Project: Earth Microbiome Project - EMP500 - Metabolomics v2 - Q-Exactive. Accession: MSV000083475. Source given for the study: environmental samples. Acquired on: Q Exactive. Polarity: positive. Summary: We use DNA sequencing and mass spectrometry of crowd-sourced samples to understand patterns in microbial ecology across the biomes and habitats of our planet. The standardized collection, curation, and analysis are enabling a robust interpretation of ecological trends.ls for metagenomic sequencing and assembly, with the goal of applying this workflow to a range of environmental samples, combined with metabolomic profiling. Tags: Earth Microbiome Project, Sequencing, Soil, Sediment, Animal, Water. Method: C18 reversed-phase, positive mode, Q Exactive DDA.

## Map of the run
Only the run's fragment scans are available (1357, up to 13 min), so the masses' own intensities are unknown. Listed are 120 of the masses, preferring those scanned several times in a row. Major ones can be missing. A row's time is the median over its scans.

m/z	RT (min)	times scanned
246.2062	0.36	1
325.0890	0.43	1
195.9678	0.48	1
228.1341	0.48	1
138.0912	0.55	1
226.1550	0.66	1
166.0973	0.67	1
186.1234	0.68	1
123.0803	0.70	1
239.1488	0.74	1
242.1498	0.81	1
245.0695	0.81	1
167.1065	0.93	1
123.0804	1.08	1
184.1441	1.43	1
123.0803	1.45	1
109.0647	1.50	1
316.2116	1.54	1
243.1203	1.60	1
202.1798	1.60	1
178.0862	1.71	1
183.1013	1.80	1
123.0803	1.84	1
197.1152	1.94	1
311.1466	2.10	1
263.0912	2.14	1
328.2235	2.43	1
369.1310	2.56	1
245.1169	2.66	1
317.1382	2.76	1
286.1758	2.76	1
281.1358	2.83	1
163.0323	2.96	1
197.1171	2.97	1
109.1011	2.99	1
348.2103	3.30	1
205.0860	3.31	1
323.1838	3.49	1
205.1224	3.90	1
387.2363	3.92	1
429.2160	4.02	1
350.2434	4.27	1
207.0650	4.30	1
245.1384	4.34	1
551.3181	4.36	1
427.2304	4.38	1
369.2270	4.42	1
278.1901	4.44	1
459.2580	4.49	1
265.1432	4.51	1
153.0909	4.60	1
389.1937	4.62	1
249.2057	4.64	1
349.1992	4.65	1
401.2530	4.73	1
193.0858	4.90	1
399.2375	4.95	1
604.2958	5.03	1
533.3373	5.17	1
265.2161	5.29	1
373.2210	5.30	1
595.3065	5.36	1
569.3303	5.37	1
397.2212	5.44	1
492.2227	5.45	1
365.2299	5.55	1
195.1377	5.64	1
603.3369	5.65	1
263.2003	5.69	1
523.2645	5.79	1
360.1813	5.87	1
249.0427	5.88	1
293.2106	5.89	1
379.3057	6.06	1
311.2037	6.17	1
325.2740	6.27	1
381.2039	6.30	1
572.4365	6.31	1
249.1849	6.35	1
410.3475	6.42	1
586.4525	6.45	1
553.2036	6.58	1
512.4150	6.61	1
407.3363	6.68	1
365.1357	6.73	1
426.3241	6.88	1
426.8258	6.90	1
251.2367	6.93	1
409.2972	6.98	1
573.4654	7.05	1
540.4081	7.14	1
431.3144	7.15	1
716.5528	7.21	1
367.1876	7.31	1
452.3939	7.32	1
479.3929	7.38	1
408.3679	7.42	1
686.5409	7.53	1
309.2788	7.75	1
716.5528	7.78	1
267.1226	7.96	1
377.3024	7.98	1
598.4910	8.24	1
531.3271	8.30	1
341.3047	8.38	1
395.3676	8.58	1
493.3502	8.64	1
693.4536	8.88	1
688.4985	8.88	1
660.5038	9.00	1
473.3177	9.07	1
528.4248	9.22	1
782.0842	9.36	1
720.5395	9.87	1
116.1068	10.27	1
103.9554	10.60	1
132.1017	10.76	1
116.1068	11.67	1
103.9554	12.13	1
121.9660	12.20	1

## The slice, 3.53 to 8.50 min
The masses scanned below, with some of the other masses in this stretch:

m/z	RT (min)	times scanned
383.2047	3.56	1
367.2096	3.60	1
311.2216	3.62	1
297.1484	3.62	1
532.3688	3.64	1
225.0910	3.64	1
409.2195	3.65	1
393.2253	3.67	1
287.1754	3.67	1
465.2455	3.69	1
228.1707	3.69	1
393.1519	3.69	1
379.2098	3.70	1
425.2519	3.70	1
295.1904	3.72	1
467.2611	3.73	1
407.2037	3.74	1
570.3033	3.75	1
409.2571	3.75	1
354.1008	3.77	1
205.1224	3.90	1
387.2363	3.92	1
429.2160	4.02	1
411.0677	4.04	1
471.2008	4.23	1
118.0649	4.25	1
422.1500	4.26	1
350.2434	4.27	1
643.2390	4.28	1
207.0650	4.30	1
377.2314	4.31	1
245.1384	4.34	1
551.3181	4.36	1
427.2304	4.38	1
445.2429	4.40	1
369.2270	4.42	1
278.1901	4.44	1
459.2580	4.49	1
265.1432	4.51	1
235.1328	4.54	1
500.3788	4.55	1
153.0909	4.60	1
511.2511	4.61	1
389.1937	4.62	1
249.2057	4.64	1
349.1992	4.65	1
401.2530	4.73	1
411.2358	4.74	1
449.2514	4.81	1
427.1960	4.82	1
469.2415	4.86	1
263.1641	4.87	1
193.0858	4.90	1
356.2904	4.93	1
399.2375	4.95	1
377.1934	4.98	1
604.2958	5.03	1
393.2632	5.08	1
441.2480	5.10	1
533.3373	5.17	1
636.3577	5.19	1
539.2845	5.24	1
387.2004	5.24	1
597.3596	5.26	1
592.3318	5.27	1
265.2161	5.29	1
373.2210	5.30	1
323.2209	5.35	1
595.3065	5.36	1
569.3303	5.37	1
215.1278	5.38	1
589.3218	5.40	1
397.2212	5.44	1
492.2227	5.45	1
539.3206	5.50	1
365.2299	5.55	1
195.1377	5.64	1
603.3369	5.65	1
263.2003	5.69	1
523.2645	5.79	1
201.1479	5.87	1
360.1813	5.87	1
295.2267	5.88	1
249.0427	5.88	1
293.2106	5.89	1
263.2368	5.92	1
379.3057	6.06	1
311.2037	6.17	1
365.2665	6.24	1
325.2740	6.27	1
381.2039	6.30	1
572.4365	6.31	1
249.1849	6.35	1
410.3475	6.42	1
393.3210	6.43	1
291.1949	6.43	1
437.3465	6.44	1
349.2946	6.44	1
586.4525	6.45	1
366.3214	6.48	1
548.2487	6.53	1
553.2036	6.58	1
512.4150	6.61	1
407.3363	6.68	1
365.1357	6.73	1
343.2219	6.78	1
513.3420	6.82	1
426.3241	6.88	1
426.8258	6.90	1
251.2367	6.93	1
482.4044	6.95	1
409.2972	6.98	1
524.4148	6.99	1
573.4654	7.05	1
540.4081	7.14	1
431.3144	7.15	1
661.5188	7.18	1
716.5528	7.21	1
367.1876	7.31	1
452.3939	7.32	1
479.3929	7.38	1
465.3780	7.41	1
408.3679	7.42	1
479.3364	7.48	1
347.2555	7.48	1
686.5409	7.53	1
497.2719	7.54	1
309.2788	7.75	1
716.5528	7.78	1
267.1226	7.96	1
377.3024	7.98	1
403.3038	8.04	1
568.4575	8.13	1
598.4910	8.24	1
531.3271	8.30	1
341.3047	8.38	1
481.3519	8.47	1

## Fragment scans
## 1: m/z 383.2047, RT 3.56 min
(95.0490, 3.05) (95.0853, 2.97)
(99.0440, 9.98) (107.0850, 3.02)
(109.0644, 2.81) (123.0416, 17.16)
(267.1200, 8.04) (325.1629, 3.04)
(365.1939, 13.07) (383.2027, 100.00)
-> Likely formula C18H32O7 ([M+Na]+, ion C18H32NaO7+).
Peak assignments:
- 95.0490 = C6H7O+
- 95.0853 = C7H11+
- 99.0440 = C5H7O2+
- 107.0850 = C8H11+
- 109.0644 = C7H9O+
- 123.0416 = C5H8NaO2+
- 267.1200 = C12H20NaO5+ loss of C6H12O2
- 325.1629 = C15H26NaO6+ loss of C3H6O
- 365.1939 = C18H30NaO6+ loss of H2O
- 383.2027 = C18H32NaO7+ precursor

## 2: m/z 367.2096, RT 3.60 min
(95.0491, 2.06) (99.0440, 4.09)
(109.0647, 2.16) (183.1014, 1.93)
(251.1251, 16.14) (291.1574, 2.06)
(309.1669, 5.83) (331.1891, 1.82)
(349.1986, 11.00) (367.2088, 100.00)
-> Probably not a sample metabolite as such: magnesium adduct ion, MgC16H36O5Cl+.

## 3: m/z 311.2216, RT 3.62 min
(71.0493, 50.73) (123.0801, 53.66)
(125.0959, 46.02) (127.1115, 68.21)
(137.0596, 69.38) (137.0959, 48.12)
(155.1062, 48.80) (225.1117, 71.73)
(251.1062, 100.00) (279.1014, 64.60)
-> Tentative composition C18H31O4+.
Peak assignments:
- 71.0493 = C4H7O+
- 123.0801 = C8H11O+ loss of C10H20O3
- 125.0959 = C8H13O+ loss of C10H18O3
- 127.1115 = C8H15O+ loss of C10H16O3
- 137.0596 = C8H9O2+ loss of C10H22O2
- 137.0959 = C9H13O+ loss of C9H18O3
- 155.1062 = C9H15O2+ loss of C9H16O2
- 225.1117 = C12H17O4+ loss of C6H14

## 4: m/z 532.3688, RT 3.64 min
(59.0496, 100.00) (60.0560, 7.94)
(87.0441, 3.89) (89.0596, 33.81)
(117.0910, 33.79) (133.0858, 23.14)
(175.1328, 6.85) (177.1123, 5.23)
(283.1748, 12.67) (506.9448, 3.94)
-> Small ions: 133.0858 C6H13O3+, 117.0910 C6H13O2+, 89.0596 C4H9O2+, 59.0496 C3H7O+.

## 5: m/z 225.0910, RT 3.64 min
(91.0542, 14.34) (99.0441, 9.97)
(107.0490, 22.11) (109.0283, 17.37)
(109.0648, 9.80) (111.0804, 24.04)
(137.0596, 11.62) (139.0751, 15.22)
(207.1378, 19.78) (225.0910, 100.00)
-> Likely formula C15H12O2 ([M+H]+, ion C15H13O2+).

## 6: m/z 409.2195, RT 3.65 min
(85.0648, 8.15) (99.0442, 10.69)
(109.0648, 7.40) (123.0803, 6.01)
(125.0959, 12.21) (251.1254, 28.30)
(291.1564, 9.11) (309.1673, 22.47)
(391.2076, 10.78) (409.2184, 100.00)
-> Likely formula C20H34O7 ([M+Na]+, ion C20H34NaO7+).
Peak assignments:
- 85.0648 = C5H9O+
- 99.0442 = C5H7O2+
- 109.0648 = C7H9O+
- 123.0803 = C8H11O+
- 125.0959 = C8H13O+
- 251.1254 = C12H20NaO4+ loss of C8H14O3
- 291.1564 = C15H24NaO4+ loss of C5H10O3
- 309.1673 = C15H26NaO5+ loss of C5H8O2
- 409.2184 = C20H34NaO7+ precursor
Chance of each structure for C20H34O7 [M+Na]+:
- oleandolide, CC1CC2(CO2)C(=O)C(C)C(O)C(C)C(C)OC(=O)C(C)C(O)C(C)C1O: 0.12
- CCC1OC(=O)C(C)C(O)C(C)C(O)C(C)=CC(C)C(=O)CC(O)C1(C)O: 0.03
- other: 0.85

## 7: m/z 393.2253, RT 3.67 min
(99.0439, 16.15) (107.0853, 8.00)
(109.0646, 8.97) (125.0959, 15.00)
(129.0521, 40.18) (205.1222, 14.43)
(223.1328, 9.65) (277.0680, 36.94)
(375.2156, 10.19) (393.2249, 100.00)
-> Likely formula C22H32O6 ([M+H]+, ion C22H33O6+).
Peak assignments:
- 99.0439 = C5H7O2+
- 107.0853 = C8H11+
- 109.0646 = C7H9O+
- 125.0959 = C8H13O+
- 205.1222 = C13H17O2+ loss of C9H16O4
- 223.1328 = C13H19O3+ loss of C9H14O3
- 375.2156 = C22H31O5+ loss of H2O
- 393.2249 = C22H33O6+ precursor

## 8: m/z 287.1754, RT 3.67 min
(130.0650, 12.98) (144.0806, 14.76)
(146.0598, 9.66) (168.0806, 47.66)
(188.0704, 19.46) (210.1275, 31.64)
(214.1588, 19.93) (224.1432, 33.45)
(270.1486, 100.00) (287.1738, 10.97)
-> [M+H]+ of C17H22N2O2, probably CCCCCC1NC(C(=O)O)Cc2c1[nH]c1ccccc21. Likely class: Harmala alkaloids.
Peak assignments:
- 130.0650 = C9H8N+ indolylmethyl (quinolinium)
- 144.0806 = C10H10N+ loss of C7H13NO2
- 146.0598 = C9H8NO+ loss of C8H15NO
- 168.0806 = C12H10N+ loss of C5H13NO2
- 188.0704 = C11H10NO2+ loss of C6H13N
- 210.1275 = C15H16N+ loss of C2H7NO2
- 214.1588 = C15H20N+ loss of C2H3NO2
- 224.1432 = C16H18N+ loss of CH5NO2
- 270.1486 = C17H20NO2+ loss of NH3
- 287.1738 = C17H23N2O2+ precursor
Chance of each structure for C17H22N2O2 [M+H]+:
- CCCCCC1NC(C(=O)O)Cc2c1[nH]c1ccccc21: 0.71
- other: 0.29

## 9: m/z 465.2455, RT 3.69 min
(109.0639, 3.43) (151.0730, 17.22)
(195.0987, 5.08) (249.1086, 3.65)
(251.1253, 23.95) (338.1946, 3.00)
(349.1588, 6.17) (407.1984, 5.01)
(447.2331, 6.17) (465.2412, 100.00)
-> No annotation.

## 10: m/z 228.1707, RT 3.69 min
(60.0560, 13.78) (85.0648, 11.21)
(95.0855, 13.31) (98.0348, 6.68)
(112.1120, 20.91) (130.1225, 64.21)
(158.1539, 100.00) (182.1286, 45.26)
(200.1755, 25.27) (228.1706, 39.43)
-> Tentative composition C11H22N3O2+. Another ion of the same compound would help confirm this.
Peak assignments:
- 85.0648 = C5H9O+ loss of C6H13N3O
- 95.0855 = C7H11+ loss of C4H11N3O2
- 98.0348 = C3H4N3O+ loss of C8H18O
- 112.1120 = C7H14N+ loss of C4H8N2O2
- 130.1225 = C7H16NO+ loss of C4H6N2O
- 158.1539 = C9H20NO+ loss of C2H2N2O
- 182.1286 = C9H16N3O+ loss of C2H6O
- 200.1755 = C10H22N3O+ loss of CO
- 228.1706 = C11H22N3O2+ precursor

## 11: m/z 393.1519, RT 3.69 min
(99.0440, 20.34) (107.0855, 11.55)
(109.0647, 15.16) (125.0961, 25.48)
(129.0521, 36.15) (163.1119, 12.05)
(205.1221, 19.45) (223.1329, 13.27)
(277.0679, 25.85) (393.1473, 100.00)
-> Small ions: 163.1119 C11H15O+, 125.0961 C8H13O+, 109.0647 C7H9O+, 107.0855 C8H11+, 99.0440 C5H7O2+. Ranked ion formulas (unconfirmed): C18H26NaO8+, score 0.25.

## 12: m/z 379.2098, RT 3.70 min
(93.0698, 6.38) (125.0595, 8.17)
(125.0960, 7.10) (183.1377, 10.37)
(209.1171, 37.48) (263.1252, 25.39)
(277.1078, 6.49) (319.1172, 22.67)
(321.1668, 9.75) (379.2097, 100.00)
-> Tentative composition C21H31O6+. This scan alone may not settle the call.
Peak assignments:
- 93.0698 = C7H9+
- 125.0595 = C7H9O2+
- 125.0960 = C8H13O+
- 183.1377 = C11H19O2+ loss of C10H12O4
- 209.1171 = C12H17O3+ loss of C9H14O3
- 277.1078 = C15H17O5+ loss of C6H14O
- 379.2097 = C21H31O6+ precursor

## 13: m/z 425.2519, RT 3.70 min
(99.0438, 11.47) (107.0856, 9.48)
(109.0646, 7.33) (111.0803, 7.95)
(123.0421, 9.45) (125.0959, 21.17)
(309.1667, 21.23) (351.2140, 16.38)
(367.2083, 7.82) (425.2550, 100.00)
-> Small ions: 125.0959 C8H13O+, 111.0803 C7H11O+, 109.0646 C7H9O+, 107.0856 C8H11+, 99.0438 C5H7O2+. Ranked ion formulas (unconfirmed): C21H38NaO7+, score 0.14.

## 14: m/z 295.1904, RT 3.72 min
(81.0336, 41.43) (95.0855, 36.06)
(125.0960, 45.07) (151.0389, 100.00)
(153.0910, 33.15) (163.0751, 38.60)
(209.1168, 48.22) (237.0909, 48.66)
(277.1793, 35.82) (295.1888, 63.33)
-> Likely formula C17H26O4 ([M+H]+, ion C17H27O4+).
Peak assignments:
- 81.0336 = C5H5O+
- 95.0855 = C7H11+
- 125.0960 = C8H13O+ loss of C9H14O3
- 151.0389 = C8H7O3+ loss of C9H20O
- 153.0910 = C9H13O2+ loss of C8H14O2
- 163.0751 = C10H11O2+ loss of C7H16O2
- 209.1168 = C12H17O3+ loss of C5H10O
- 277.1793 = C17H25O3+ loss of H2O
- 295.1888 = C17H27O4+ precursor

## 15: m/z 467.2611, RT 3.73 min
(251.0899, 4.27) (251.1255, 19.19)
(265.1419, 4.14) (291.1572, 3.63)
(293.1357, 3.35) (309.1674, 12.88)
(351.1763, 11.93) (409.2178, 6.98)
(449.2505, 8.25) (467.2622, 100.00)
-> Likely formula C23H40O8 ([M+Na]+, ion C23H40NaO8+). This scan alone may not settle the call.
Peak assignments:
- 251.1255 = C12H20NaO4+
- 291.1572 = C15H24NaO4+ loss of C8H16O4
- 293.1357 = C14H22NaO5+ loss of C9H18O3
- 309.1674 = C15H26NaO5+ loss of C8H14O3
- 449.2505 = C23H38NaO7+ loss of H2O
- 467.2622 = C23H40NaO8+ precursor

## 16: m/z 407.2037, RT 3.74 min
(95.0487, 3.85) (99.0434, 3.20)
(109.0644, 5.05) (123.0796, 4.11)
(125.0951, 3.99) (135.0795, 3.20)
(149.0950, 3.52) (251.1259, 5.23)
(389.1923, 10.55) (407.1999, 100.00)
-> Neutral losses: H2O to 389.1923. Small ions: 109.0644 C7H9O+, 95.0487 C6H7O+.

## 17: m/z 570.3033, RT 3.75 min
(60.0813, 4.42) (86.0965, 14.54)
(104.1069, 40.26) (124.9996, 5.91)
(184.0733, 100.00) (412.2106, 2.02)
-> Ranked ion formulas (unconfirmed): C30H45NNaO8+, score 0.51. Top candidate: [M+Na]+ of C30H45NO8. Under C30H45NNaO8+: assigned product ions: 104.1069 C5H14NO+, 86.0965 C5H12N+, 60.0813 C3H10N+.

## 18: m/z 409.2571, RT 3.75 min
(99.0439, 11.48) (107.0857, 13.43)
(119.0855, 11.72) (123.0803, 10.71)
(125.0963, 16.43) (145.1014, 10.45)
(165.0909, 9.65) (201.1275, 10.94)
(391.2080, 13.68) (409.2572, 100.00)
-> Small ions: 165.0909 C10H13O2+, 145.1014 C11H13+, 125.0963 C8H13O+, 123.0803 C8H11O+, 119.0855 C9H11+, 107.0857 C8H11+, 99.0439 C5H7O2+.

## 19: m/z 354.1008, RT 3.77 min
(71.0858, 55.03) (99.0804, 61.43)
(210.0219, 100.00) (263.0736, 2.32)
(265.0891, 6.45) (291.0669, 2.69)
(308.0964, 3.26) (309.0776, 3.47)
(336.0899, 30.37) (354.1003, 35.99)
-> Neutral losses: H2O to 336.0899. Ranked ion formulas (unconfirmed): C16H20NO6S+, score 0.83. Top candidate: [M+H]+ of C16H19NO6S. Under C16H20NO6S+: peaks explained: 336.0899 C16H18NO5S+, 265.0891 C14H17O3S+, 210.0219 C9H8NO3S+, 99.0804 C6H11O+, 71.0858 C5H11+.

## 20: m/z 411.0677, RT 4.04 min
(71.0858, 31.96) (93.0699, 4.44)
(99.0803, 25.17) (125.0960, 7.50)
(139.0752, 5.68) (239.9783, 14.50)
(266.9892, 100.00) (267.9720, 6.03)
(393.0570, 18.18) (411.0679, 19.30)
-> Neutral losses: H2O to 393.0570. Small ions: 139.0752 C8H11O2+, 125.0960 C8H13O+, 99.0803 C6H11O+, 71.0858 C5H11+. Ranked ion formulas (unconfirmed): C17H19N2O6S2+, score 0.47.

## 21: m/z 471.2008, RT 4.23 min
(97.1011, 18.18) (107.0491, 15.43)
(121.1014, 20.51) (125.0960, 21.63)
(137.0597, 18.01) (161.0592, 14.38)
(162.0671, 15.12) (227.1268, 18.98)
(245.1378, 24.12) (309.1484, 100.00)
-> Tentative composition C26H31O8+. This scan alone may not settle the call.
Peak assignments:
- 97.1011 = C7H13+
- 107.0491 = C7H7O+
- 121.1014 = C9H13+
- 125.0960 = C8H13O+
- 137.0597 = C8H9O2+
- 161.0592 = C10H9O2+
- 162.0671 = C10H10O2+•
- 227.1268 = C12H19O4+
- 245.1378 = C12H21O5+
- 309.1484 = C20H21O3+ loss of C6H10O5

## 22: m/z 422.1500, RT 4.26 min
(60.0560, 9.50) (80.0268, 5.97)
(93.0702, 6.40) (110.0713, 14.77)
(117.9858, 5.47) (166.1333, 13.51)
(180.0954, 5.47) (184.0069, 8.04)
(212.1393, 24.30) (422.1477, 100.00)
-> Small ions: 166.1333 C9H16N3+, 110.0713 C5H8N3+, 93.0702 C7H9+.

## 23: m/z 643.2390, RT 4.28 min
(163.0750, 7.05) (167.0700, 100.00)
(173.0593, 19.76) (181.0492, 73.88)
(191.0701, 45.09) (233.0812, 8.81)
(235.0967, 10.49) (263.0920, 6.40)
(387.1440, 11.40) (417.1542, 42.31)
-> Likely formula C33H38O13 ([M+H]+, ion C33H39O13+). Likely class: Furanoid lignans.
Peak assignments:
- 163.0750 = C10H11O2+
- 167.0700 = C9H11O3+
- 173.0593 = C11H9O2+
- 181.0492 = C9H9O4+
- 191.0701 = C11H11O3+
- 233.0812 = C13H13O4+
- 235.0967 = C13H15O4+
- 263.0920 = C14H15O5+
- 387.1440 = C21H23O7+
- 417.1542 = C22H25O8+

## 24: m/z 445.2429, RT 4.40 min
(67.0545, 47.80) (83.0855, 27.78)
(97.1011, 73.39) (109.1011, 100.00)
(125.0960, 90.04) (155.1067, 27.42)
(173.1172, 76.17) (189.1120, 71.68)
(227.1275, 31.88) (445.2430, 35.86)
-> Likely formula C22H36O9 ([M+H]+, ion C22H37O9+).
Peak assignments:
- 67.0545 = C5H7+
- 83.0855 = C6H11+
- 97.1011 = C7H13+
- 109.1011 = C8H13+
- 125.0960 = C8H13O+
- 155.1067 = C9H15O2+
- 173.1172 = C9H17O3+
- 189.1120 = C9H17O4+
- 227.1275 = C12H19O4+
- 445.2430 = C22H37O9+ precursor

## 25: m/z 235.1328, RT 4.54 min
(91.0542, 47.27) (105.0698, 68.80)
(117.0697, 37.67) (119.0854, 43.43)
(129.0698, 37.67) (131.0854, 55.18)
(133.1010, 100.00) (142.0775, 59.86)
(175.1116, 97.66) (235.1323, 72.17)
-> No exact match. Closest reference: 1-Oxo-ibuprofen, CC(C)C(=O)c1ccc(C(C)C(=O)O)cc1 ([M+H]+ 221.1172), shifted by +14.0157 (+CH2). (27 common, 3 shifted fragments) Likely C14H18O3, observed as [M+H]+. The scaffold is a hypothesis.
Peak assignments:
- 91.0542 = C7H7+ loss of C7H12O3
- 105.0698 = C8H9+ loss of C6H10O3
- 117.0697 = C9H9+ loss of C5H10O3
- 119.0854 = C9H11+ loss of C5H8O3
- 129.0698 = C10H9+ loss of C4H10O3
- 131.0854 = C10H11+ loss of C4H8O3
- 133.1010 = C10H13+ loss of C4H6O3
- 142.0775 = C11H10+•
- 175.1116 = C12H15O+ loss of C2H4O2
- 235.1323 = C14H19O3+ precursor

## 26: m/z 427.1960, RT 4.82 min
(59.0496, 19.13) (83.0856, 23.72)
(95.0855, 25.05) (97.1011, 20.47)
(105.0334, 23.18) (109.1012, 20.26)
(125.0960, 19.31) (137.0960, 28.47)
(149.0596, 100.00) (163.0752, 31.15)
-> Tentative composition C21H31O9+. Another ion of the same compound would help confirm this.
Peak assignments:
- 59.0496 = C3H7O+
- 83.0856 = C6H11+
- 95.0855 = C7H11+
- 97.1011 = C7H13+
- 105.0334 = C7H5O+
- 109.1012 = C8H13+
- 125.0960 = C8H13O+
- 137.0960 = C9H13O+
- 149.0596 = C9H9O2+
- 163.0752 = C10H11O2+

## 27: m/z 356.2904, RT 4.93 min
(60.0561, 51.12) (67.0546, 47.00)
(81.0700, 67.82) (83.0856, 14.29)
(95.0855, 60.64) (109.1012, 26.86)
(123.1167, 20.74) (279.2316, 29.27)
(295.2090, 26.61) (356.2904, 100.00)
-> Likely formula C19H37N3O3 ([M+H]+, ion C19H38N3O3+).
Peak assignments:
- 67.0546 = C5H7+
- 81.0700 = C6H9+
- 83.0856 = C6H11+
- 95.0855 = C7H11+
- 109.1012 = C8H13+
- 123.1167 = C9H15+
- 279.2316 = C18H31O2+ loss of CH7N3O
- 356.2904 = C19H38N3O3+ precursor
Chance of each structure for C19H37N3O3 [M+H]+:
- NC(N)=NCC(=CC(=O)O)CCCCCCCCCCCCCCO: 0.11
- other: 0.89

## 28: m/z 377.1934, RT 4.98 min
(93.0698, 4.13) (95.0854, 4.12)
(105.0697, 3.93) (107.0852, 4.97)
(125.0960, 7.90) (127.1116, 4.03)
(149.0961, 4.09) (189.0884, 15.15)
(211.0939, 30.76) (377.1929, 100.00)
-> The ion is C19H30NaO6+. Another ion of the same compound would help confirm this.
Peak assignments:
- 93.0698 = C7H9+
- 95.0854 = C7H11+
- 105.0697 = C8H9+
- 107.0852 = C8H11+
- 125.0960 = C8H13O+
- 127.1116 = C8H15O+
- 149.0961 = C10H13O+
- 189.0884 = C10H14NaO2+ loss of C9H16O4
- 211.0939 = C9H16NaO4+ loss of C10H14O2
- 377.1929 = C19H30NaO6+ precursor

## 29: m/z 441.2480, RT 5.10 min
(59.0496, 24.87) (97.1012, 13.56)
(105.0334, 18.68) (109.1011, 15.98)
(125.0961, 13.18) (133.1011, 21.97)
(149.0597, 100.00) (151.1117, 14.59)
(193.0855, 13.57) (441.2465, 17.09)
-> Tentative composition C23H37O8+. May be an in-source fragment.
Peak assignments:
- 59.0496 = C3H7O+
- 97.1012 = C7H13+
- 105.0334 = C7H5O+
- 109.1011 = C8H13+
- 125.0961 = C8H13O+
- 133.1011 = C10H13+
- 149.0597 = C9H9O2+
- 151.1117 = C10H15O+
- 193.0855 = C11H13O3+
- 441.2465 = C23H37O8+ precursor

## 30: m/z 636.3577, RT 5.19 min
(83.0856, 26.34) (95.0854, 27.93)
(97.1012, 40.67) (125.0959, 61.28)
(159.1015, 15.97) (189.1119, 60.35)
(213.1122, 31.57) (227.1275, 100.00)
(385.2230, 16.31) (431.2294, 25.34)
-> Likely formula C30H50O13 ([M+NH4]+, ion C30H54NO13+).
Peak assignments:
- 83.0856 = C6H11+
- 95.0854 = C7H11+
- 97.1012 = C7H13+
- 125.0959 = C8H13O+
- 159.1015 = C8H15O3+
- 189.1119 = C9H17O4+
- 213.1122 = C11H17O4+
- 227.1275 = C12H19O4+
- 385.2230 = C20H33O7+

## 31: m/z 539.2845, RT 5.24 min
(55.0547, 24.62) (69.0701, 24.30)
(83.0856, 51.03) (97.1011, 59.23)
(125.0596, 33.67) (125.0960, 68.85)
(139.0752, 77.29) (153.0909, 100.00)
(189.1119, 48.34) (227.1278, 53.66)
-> The ion is C28H43O10+.
Peak assignments:
- 55.0547 = C4H7+
- 69.0701 = C5H9+
- 83.0856 = C6H11+
- 97.1011 = C7H13+
- 125.0596 = C7H9O2+
- 125.0960 = C8H13O+
- 139.0752 = C8H11O2+
- 153.0909 = C9H13O2+
- 189.1119 = C9H17O4+
- 227.1278 = C12H19O4+

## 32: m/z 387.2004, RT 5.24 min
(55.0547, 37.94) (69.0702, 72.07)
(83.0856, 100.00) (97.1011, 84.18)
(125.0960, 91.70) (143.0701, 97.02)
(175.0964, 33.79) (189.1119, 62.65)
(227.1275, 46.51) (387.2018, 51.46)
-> Likely formula C19H30O8 ([M+H]+, ion C19H31O8+).
Peak assignments:
- 55.0547 = C4H7+
- 69.0702 = C5H9+
- 83.0856 = C6H11+
- 97.1011 = C7H13+
- 125.0960 = C8H13O+
- 143.0701 = C7H11O3+
- 175.0964 = C8H15O4+
- 189.1119 = C9H17O4+ loss of C10H14O4
- 227.1275 = C12H19O4+ loss of C7H12O4
- 387.2018 = C19H31O8+ precursor

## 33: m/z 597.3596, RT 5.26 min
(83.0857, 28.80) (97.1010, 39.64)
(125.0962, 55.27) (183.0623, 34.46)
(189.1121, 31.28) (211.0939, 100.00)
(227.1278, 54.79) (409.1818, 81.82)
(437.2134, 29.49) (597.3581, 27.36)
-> Tentative composition C30H54NaO10+. This scan alone may not settle the call.
Peak assignments:
- 83.0857 = C6H11+
- 97.1010 = C7H13+
- 125.0962 = C8H13O+
- 183.0623 = C7H12NaO4+
- 189.1121 = C9H17O4+
- 211.0939 = C9H16NaO4+
- 227.1278 = C12H19O4+
- 409.1818 = C19H30NaO8+ loss of C11H24O2
- 437.2134 = C21H34NaO8+ loss of C9H20O2
- 597.3581 = C30H54NaO10+ precursor

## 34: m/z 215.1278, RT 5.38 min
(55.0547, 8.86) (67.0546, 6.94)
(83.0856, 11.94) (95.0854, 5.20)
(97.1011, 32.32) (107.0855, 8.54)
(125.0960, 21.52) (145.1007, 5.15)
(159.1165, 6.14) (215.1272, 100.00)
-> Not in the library, but it fragments like Azelaic acid (O=C(O)CCCCCCCC(=O)O) offset by +26.0157 = +C2H2. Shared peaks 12, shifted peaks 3. That gives C11H18O4 ([M+H]+). Treat the relationship as a lead only.
Peak assignments:
- 55.0547 = C4H7+ loss of C7H12O4
- 67.0546 = C5H7+ loss of C6H12O4
- 83.0856 = C6H11+ loss of C5H8O4
- 95.0854 = C7H11+ loss of C4H8O4
- 97.1011 = C7H13+ loss of C4H6O4
- 107.0855 = C8H11+ loss of C3H8O4
- 125.0960 = C8H13O+ loss of C3H6O3
- 215.1272 = C11H19O4+ precursor

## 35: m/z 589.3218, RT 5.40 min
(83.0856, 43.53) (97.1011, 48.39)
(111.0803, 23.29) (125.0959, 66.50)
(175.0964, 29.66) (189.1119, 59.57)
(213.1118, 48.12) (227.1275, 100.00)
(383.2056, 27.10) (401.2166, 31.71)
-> The ion is C29H49O12+. Likely class: Glycerolipids.
Peak assignments:
- 83.0856 = C6H11+
- 97.1011 = C7H13+
- 111.0803 = C7H11O+
- 125.0959 = C8H13O+
- 175.0964 = C8H15O4+
- 189.1119 = C9H17O4+
- 213.1118 = C11H17O4+
- 227.1275 = C12H19O4+
- 383.2056 = C20H31O7+
- 401.2166 = C20H33O8+ loss of C9H16O4

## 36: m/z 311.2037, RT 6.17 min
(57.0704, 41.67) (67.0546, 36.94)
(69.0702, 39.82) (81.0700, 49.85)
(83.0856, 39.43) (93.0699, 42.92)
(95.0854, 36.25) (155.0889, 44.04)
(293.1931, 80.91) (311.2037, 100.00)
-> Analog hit: FA 18:3;O | [M+H]+ | delta +15.9772 | +S -O. 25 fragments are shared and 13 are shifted. Likely C18H30O2S, observed as [M+H]+. The formula is firmer than the structure.
Peak assignments:
- 57.0704 = C4H9+
- 67.0546 = C5H7+
- 69.0702 = C5H9+
- 81.0700 = C6H9+
- 83.0856 = C6H11+
- 93.0699 = C7H9+
- 95.0854 = C7H11+
- 293.1931 = C18H29OS+ loss of H2O
- 311.2037 = C18H31O2S+ precursor

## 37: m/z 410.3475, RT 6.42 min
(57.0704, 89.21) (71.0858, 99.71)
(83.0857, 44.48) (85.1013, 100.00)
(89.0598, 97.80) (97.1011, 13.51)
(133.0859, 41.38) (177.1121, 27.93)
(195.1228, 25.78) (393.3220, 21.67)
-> Likely formula C21H44O6 ([M+NH4]+, ion C21H48NO6+). Likely class: Organooxygen compounds.
Peak assignments:
- 57.0704 = C4H9+
- 71.0858 = C5H11+
- 83.0857 = C6H11+
- 85.1013 = C6H13+
- 97.1011 = C7H13+
- 195.1228 = C8H19O5+
- 393.3220 = C21H45O6+ loss of NH3
Chance of each structure for C21H44O6 [M+NH4]+:
- CCCCCCCCCCOCC(C)OCCOCCOCCOCCO (in silico): 0.09
- CCCCCCCCCCOCCCOCCOCCOCCOCCO (in silico): 0.05
- other: 0.86

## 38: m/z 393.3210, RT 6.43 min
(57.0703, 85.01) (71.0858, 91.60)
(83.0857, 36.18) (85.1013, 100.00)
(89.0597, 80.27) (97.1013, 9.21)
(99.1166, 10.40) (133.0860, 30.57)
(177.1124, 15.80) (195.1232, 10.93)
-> Elutes with scan 37, and together they fit one molecule, C21H44O6, as [M+NH4]+ there and [M+H]+ here. Tentatively 2-[2-[2-[2-(2-undecoxyethoxy)ethoxy]ethoxy]ethoxy]ethanol, CCCCCCCCCCCOCCOCCOCCOCCOCCO or a related isomer (C21H44O6, [M+H]+). Likely class: Organooxygen compounds.
Peak assignments:
- 57.0703 = C4H9+
- 71.0858 = C5H11+
- 83.0857 = C6H11+
- 85.1013 = C6H13+
- 97.1013 = C7H13+
- 99.1166 = C7H15+
- 195.1232 = C8H19O5+ loss of C13H26O

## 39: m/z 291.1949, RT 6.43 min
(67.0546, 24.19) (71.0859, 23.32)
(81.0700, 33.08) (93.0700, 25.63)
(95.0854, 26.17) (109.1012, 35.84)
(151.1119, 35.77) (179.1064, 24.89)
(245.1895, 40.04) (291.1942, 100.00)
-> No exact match. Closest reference: FA 18:3;O ([M+H]+ 295.2268), shifted by -4.0313 (-H4). (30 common, 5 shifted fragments) Ion C18H27O3+, neutral C18H26O3. Treat the relationship as a lead only.
Peak assignments:
- 67.0546 = C5H7+
- 71.0859 = C5H11+
- 81.0700 = C6H9+
- 93.0700 = C7H9+ loss of C11H18O3
- 95.0854 = C7H11+ loss of C11H16O3
- 109.1012 = C8H13+ loss of C10H14O3
- 151.1119 = C10H15O+ loss of C8H12O2
- 245.1895 = C17H25O+ loss of CH2O2
- 291.1942 = C18H27O3+ precursor

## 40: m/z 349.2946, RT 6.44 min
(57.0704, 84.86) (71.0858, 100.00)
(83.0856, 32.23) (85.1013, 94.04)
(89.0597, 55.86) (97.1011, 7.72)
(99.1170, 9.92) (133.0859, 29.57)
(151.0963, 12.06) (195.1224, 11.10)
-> The ion is C19H41O5+. Likely class: Organooxygen compounds.
Peak assignments:
- 57.0704 = C4H9+
- 71.0858 = C5H11+
- 83.0856 = C6H11+
- 85.1013 = C6H13+
- 97.1011 = C7H13+
- 99.1170 = C7H15+
- 151.0963 = C6H15O4+ loss of C13H26O
- 195.1224 = C8H19O5+ loss of C11H22

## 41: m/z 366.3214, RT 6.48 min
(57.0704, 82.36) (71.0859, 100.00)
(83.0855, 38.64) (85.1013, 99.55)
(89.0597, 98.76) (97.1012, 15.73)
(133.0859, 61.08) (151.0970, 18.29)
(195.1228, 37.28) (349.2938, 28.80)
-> Likely formula C19H40O5 ([M+NH4]+, ion C19H44NO5+). Likely class: Organooxygen compounds.
Peak assignments:
- 57.0704 = C4H9+
- 71.0859 = C5H11+
- 83.0855 = C6H11+
- 85.1013 = C6H13+
- 97.1012 = C7H13+
- 151.0970 = C6H15O4+
- 195.1228 = C8H19O5+ loss of C11H25N
- 349.2938 = C19H41O5+ loss of NH3
Chance of each structure for C19H40O5 [M+NH4]+:
- 2-[2-[2-(2-undecoxyethoxy)ethoxy]ethoxy]ethanol, CCCCCCCCCCCOCCOCCOCCOCCO: 0.11
- CCCCCCCCCCOCC(C)OCCOCCOCCO (in silico): 0.06
- 2-[2-[2-[2-(3-methyldecoxy)ethoxy]ethoxy]ethoxy]ethanol, CCCCCCCC(C)CCOCCOCCOCCOCCO: 0.05
- 2-[2-[2-[2-(4-methyldecoxy)ethoxy]ethoxy]ethoxy]ethanol, CCCCCCC(C)CCCOCCOCCOCCOCCO: 0.04
- other: 0.74

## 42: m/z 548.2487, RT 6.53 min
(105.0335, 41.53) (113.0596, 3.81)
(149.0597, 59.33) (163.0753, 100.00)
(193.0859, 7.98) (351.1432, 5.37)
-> Likely formula C28H34O10 ([M+NH4]+, ion C28H38NO10+). Likely class: Benzene and substituted derivatives.
Peak assignments:
- 105.0335 = C7H5O+
- 149.0597 = C9H9O2+
- 163.0753 = C10H11O2+
- 193.0859 = C11H13O3+
- 351.1432 = C18H23O7+ loss of C10H15NO3

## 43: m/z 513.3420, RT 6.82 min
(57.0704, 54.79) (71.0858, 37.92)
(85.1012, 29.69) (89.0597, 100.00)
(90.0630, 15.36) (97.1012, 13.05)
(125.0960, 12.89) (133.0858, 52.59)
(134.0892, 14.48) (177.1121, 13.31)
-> Tentative composition C28H49O8+. Another ion of the same compound would help confirm this.
Peak assignments:
- 57.0704 = C4H9+
- 71.0858 = C5H11+
- 85.1012 = C6H13+
- 97.1012 = C7H13+
- 125.0960 = C8H13O+

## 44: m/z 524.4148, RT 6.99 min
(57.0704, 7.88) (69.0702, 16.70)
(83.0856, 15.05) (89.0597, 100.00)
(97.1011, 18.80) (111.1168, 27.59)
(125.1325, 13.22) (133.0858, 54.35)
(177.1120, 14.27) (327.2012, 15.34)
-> Likely formula C27H54O8 ([M+NH4]+, ion C27H58NO8+).
Peak assignments:
- 57.0704 = C4H9+
- 69.0702 = C5H9+
- 83.0856 = C6H11+
- 97.1011 = C7H13+
- 111.1168 = C8H15+
- 125.1325 = C9H17+
- 327.2012 = C14H31O8+ loss of C13H27N

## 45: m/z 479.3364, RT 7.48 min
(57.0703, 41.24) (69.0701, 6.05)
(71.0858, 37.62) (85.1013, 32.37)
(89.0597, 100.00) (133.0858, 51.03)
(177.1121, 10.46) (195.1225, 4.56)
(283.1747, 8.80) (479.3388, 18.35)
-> The ion is C28H47O6+.
Peak assignments:
- 57.0703 = C4H9+
- 69.0701 = C5H9+
- 71.0858 = C5H11+
- 85.1013 = C6H13+
- 195.1225 = C8H19O5+
- 479.3388 = C28H47O6+ precursor

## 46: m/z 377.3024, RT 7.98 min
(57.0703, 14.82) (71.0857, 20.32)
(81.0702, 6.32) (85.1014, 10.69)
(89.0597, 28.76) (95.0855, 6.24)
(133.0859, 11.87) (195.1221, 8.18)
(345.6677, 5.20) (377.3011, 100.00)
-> The ion is C22H42NaO3+. Another ion of the same compound would help confirm this.
Peak assignments:
- 57.0703 = C4H9+
- 71.0857 = C5H11+
- 81.0702 = C6H9+
- 85.1014 = C6H13+
- 95.0855 = C7H11+
- 377.3011 = C22H42NaO3+ precursor

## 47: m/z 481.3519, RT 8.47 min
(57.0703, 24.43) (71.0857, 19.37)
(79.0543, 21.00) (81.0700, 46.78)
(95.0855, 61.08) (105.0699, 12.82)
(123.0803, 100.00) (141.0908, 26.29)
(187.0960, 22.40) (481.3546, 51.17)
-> Tentative composition C28H49O6+.
Peak assignments:
- 57.0703 = C4H9+
- 71.0857 = C5H11+
- 79.0543 = C6H7+
- 81.0700 = C6H9+
- 95.0855 = C7H11+
- 105.0699 = C8H9+
- 123.0803 = C8H11O+
- 141.0908 = C8H13O2+
- 187.0960 = C9H15O4+
- 481.3546 = C28H49O6+ precursor

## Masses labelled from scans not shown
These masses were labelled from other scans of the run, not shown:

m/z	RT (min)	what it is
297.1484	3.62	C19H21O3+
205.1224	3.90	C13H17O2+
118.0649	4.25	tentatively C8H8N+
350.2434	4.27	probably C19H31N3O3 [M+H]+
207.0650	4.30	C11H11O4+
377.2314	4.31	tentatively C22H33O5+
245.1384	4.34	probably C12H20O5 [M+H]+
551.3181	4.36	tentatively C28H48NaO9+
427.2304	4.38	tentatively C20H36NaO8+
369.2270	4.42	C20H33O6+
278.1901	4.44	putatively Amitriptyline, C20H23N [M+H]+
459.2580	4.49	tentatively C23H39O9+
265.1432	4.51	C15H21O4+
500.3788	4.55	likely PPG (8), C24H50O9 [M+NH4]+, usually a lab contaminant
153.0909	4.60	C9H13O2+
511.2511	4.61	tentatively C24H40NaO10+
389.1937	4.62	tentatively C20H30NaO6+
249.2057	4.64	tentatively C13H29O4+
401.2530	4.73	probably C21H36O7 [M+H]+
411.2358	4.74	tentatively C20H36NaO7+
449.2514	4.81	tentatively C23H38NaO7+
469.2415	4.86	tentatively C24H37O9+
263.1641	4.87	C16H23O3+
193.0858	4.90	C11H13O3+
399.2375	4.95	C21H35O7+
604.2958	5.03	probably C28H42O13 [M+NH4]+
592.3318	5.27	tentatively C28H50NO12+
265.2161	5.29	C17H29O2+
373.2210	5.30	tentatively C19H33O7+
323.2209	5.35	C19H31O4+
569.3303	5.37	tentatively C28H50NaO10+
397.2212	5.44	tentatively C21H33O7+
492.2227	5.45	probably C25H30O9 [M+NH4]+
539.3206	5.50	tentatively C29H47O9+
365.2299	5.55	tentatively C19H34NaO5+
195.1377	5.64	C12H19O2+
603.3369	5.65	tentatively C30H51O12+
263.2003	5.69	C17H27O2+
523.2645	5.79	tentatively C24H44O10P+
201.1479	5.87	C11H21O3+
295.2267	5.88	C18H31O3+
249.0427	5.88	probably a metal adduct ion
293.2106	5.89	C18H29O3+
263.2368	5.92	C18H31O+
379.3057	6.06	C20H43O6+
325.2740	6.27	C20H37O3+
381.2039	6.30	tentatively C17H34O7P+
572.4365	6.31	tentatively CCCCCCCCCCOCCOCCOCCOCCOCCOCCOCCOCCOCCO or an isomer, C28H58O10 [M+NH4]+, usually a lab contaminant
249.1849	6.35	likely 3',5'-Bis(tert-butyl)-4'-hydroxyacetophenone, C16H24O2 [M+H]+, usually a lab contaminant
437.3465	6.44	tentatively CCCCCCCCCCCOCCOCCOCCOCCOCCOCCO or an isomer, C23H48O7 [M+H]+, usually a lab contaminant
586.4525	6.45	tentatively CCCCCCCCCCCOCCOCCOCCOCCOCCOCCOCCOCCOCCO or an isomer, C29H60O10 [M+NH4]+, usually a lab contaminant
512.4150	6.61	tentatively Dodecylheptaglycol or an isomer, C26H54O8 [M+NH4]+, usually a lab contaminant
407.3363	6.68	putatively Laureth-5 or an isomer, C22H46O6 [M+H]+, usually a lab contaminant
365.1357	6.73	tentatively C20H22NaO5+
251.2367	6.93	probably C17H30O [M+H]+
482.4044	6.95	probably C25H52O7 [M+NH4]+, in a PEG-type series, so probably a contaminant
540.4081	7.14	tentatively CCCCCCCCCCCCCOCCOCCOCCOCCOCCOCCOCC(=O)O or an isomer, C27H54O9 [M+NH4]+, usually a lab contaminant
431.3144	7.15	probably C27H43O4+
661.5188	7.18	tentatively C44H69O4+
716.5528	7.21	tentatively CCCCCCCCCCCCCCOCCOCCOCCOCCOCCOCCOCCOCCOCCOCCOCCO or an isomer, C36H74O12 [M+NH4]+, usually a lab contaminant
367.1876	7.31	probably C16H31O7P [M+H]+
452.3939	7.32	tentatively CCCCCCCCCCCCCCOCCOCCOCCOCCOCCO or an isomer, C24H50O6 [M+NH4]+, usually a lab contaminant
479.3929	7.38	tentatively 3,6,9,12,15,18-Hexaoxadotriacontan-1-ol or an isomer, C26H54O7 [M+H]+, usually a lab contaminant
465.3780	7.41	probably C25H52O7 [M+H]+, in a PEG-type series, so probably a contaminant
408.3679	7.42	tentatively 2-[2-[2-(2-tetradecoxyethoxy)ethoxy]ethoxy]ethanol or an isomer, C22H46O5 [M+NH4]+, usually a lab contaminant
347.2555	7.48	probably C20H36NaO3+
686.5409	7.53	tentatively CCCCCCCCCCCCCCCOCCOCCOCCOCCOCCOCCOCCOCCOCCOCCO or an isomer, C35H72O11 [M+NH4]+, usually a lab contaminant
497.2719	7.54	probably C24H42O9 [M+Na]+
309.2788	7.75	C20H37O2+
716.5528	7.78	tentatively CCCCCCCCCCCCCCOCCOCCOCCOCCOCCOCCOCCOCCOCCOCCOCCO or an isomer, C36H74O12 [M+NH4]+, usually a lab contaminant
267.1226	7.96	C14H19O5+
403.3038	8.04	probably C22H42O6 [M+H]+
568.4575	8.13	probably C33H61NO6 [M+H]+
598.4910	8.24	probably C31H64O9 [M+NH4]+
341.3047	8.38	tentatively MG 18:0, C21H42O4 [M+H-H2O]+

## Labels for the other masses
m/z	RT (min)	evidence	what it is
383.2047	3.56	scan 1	probably C18H32O7 [M+Na]+
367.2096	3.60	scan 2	probably a magnesium adduct ion
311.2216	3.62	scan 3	tentatively C18H31O4+
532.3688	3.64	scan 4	unknown
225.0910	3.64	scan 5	probably C15H12O2 [M+H]+
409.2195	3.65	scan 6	probably C20H34O7 [M+Na]+
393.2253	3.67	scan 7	probably C22H32O6 [M+H]+
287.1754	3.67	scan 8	likely CCCCCC1NC(C(=O)O)Cc2c1[nH]c1ccccc21, C17H22N2O2 [M+H]+
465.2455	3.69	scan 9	unknown
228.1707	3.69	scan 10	tentatively C11H22N3O2+
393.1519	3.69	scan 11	unknown
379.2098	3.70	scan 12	tentatively C21H31O6+
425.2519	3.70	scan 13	unknown
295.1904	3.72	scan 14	probably C17H26O4 [M+H]+
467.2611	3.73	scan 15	probably C23H40O8 [M+Na]+
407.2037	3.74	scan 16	unknown
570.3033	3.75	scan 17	unknown
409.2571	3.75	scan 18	unknown
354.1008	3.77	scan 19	unknown
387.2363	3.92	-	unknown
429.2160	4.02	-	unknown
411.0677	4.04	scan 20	unknown
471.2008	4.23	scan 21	tentatively C26H31O8+
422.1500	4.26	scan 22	unknown
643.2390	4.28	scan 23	probably C33H38O13 [M+H]+
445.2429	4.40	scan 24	probably C22H36O9 [M+H]+
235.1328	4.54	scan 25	probably C14H18O3 [M+H]+
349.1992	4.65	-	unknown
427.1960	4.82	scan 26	tentatively C21H31O9+
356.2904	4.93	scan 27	probably C19H37N3O3 [M+H]+
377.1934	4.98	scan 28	probably C19H30NaO6+
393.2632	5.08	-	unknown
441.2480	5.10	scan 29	tentatively C23H37O8+
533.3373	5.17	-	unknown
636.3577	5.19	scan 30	probably C30H50O13 [M+NH4]+
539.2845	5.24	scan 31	C28H43O10+
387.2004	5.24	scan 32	probably C19H30O8 [M+H]+
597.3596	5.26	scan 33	tentatively C30H54NaO10+
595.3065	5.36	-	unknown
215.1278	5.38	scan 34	probably C11H18O4 [M+H]+
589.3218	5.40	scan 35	C29H49O12+
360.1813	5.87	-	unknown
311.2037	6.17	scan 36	probably C18H30O2S [M+H]+
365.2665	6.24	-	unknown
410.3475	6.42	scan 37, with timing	probably [M+NH4]+ of the molecule that gives 393.3210 (C21H44O6), usually a lab contaminant
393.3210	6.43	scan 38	tentatively 2-[2-[2-[2-(2-undecoxyethoxy)ethoxy]ethoxy]ethoxy]ethanol or an isomer, C21H44O6 [M+H]+, usually a lab contaminant
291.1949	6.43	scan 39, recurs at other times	probably C18H26O3 [M+H]+ (perhaps background, or a peak's tail)
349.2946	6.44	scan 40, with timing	probably [M+H]+ of the molecule that gives 366.3214 (C19H40O5), in a PEG-type series, so probably a contaminant
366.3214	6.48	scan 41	probably C19H40O5 [M+NH4]+, in a PEG-type series, so probably a contaminant
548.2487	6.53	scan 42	probably C28H34O10 [M+NH4]+
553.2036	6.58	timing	probably [M+Na]+ of the molecule that gives 548.2487 (C28H34O10)
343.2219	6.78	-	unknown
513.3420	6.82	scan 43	tentatively C28H49O8+
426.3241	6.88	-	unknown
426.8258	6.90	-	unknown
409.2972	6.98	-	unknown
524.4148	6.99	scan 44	probably C27H54O8 [M+NH4]+
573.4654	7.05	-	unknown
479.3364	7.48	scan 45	C28H47O6+
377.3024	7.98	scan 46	probably C22H42NaO3+
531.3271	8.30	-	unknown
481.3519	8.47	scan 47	tentatively C28H49O6+

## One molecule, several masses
- At 6.43 min, 2 masses probably come from one molecule, tentatively 2-[2-[2-[2-(2-undecoxyethoxy)ethoxy]ethoxy]ethoxy]ethanol or an isomer (C21H44O6), usually a lab contaminant: 393.3210 [M+H]+ and 410.3475 [M+NH4]+.
- At 6.48 min, 2 masses probably come from one molecule, C19H40O5, in a PEG-type series, so probably a contaminant: 366.3214 [M+NH4]+ and 349.2946 [M+H]+.
- At 6.53 min, 2 masses probably come from one molecule, C28H34O10: 548.2487 [M+NH4]+ and 553.2036 [M+Na]+.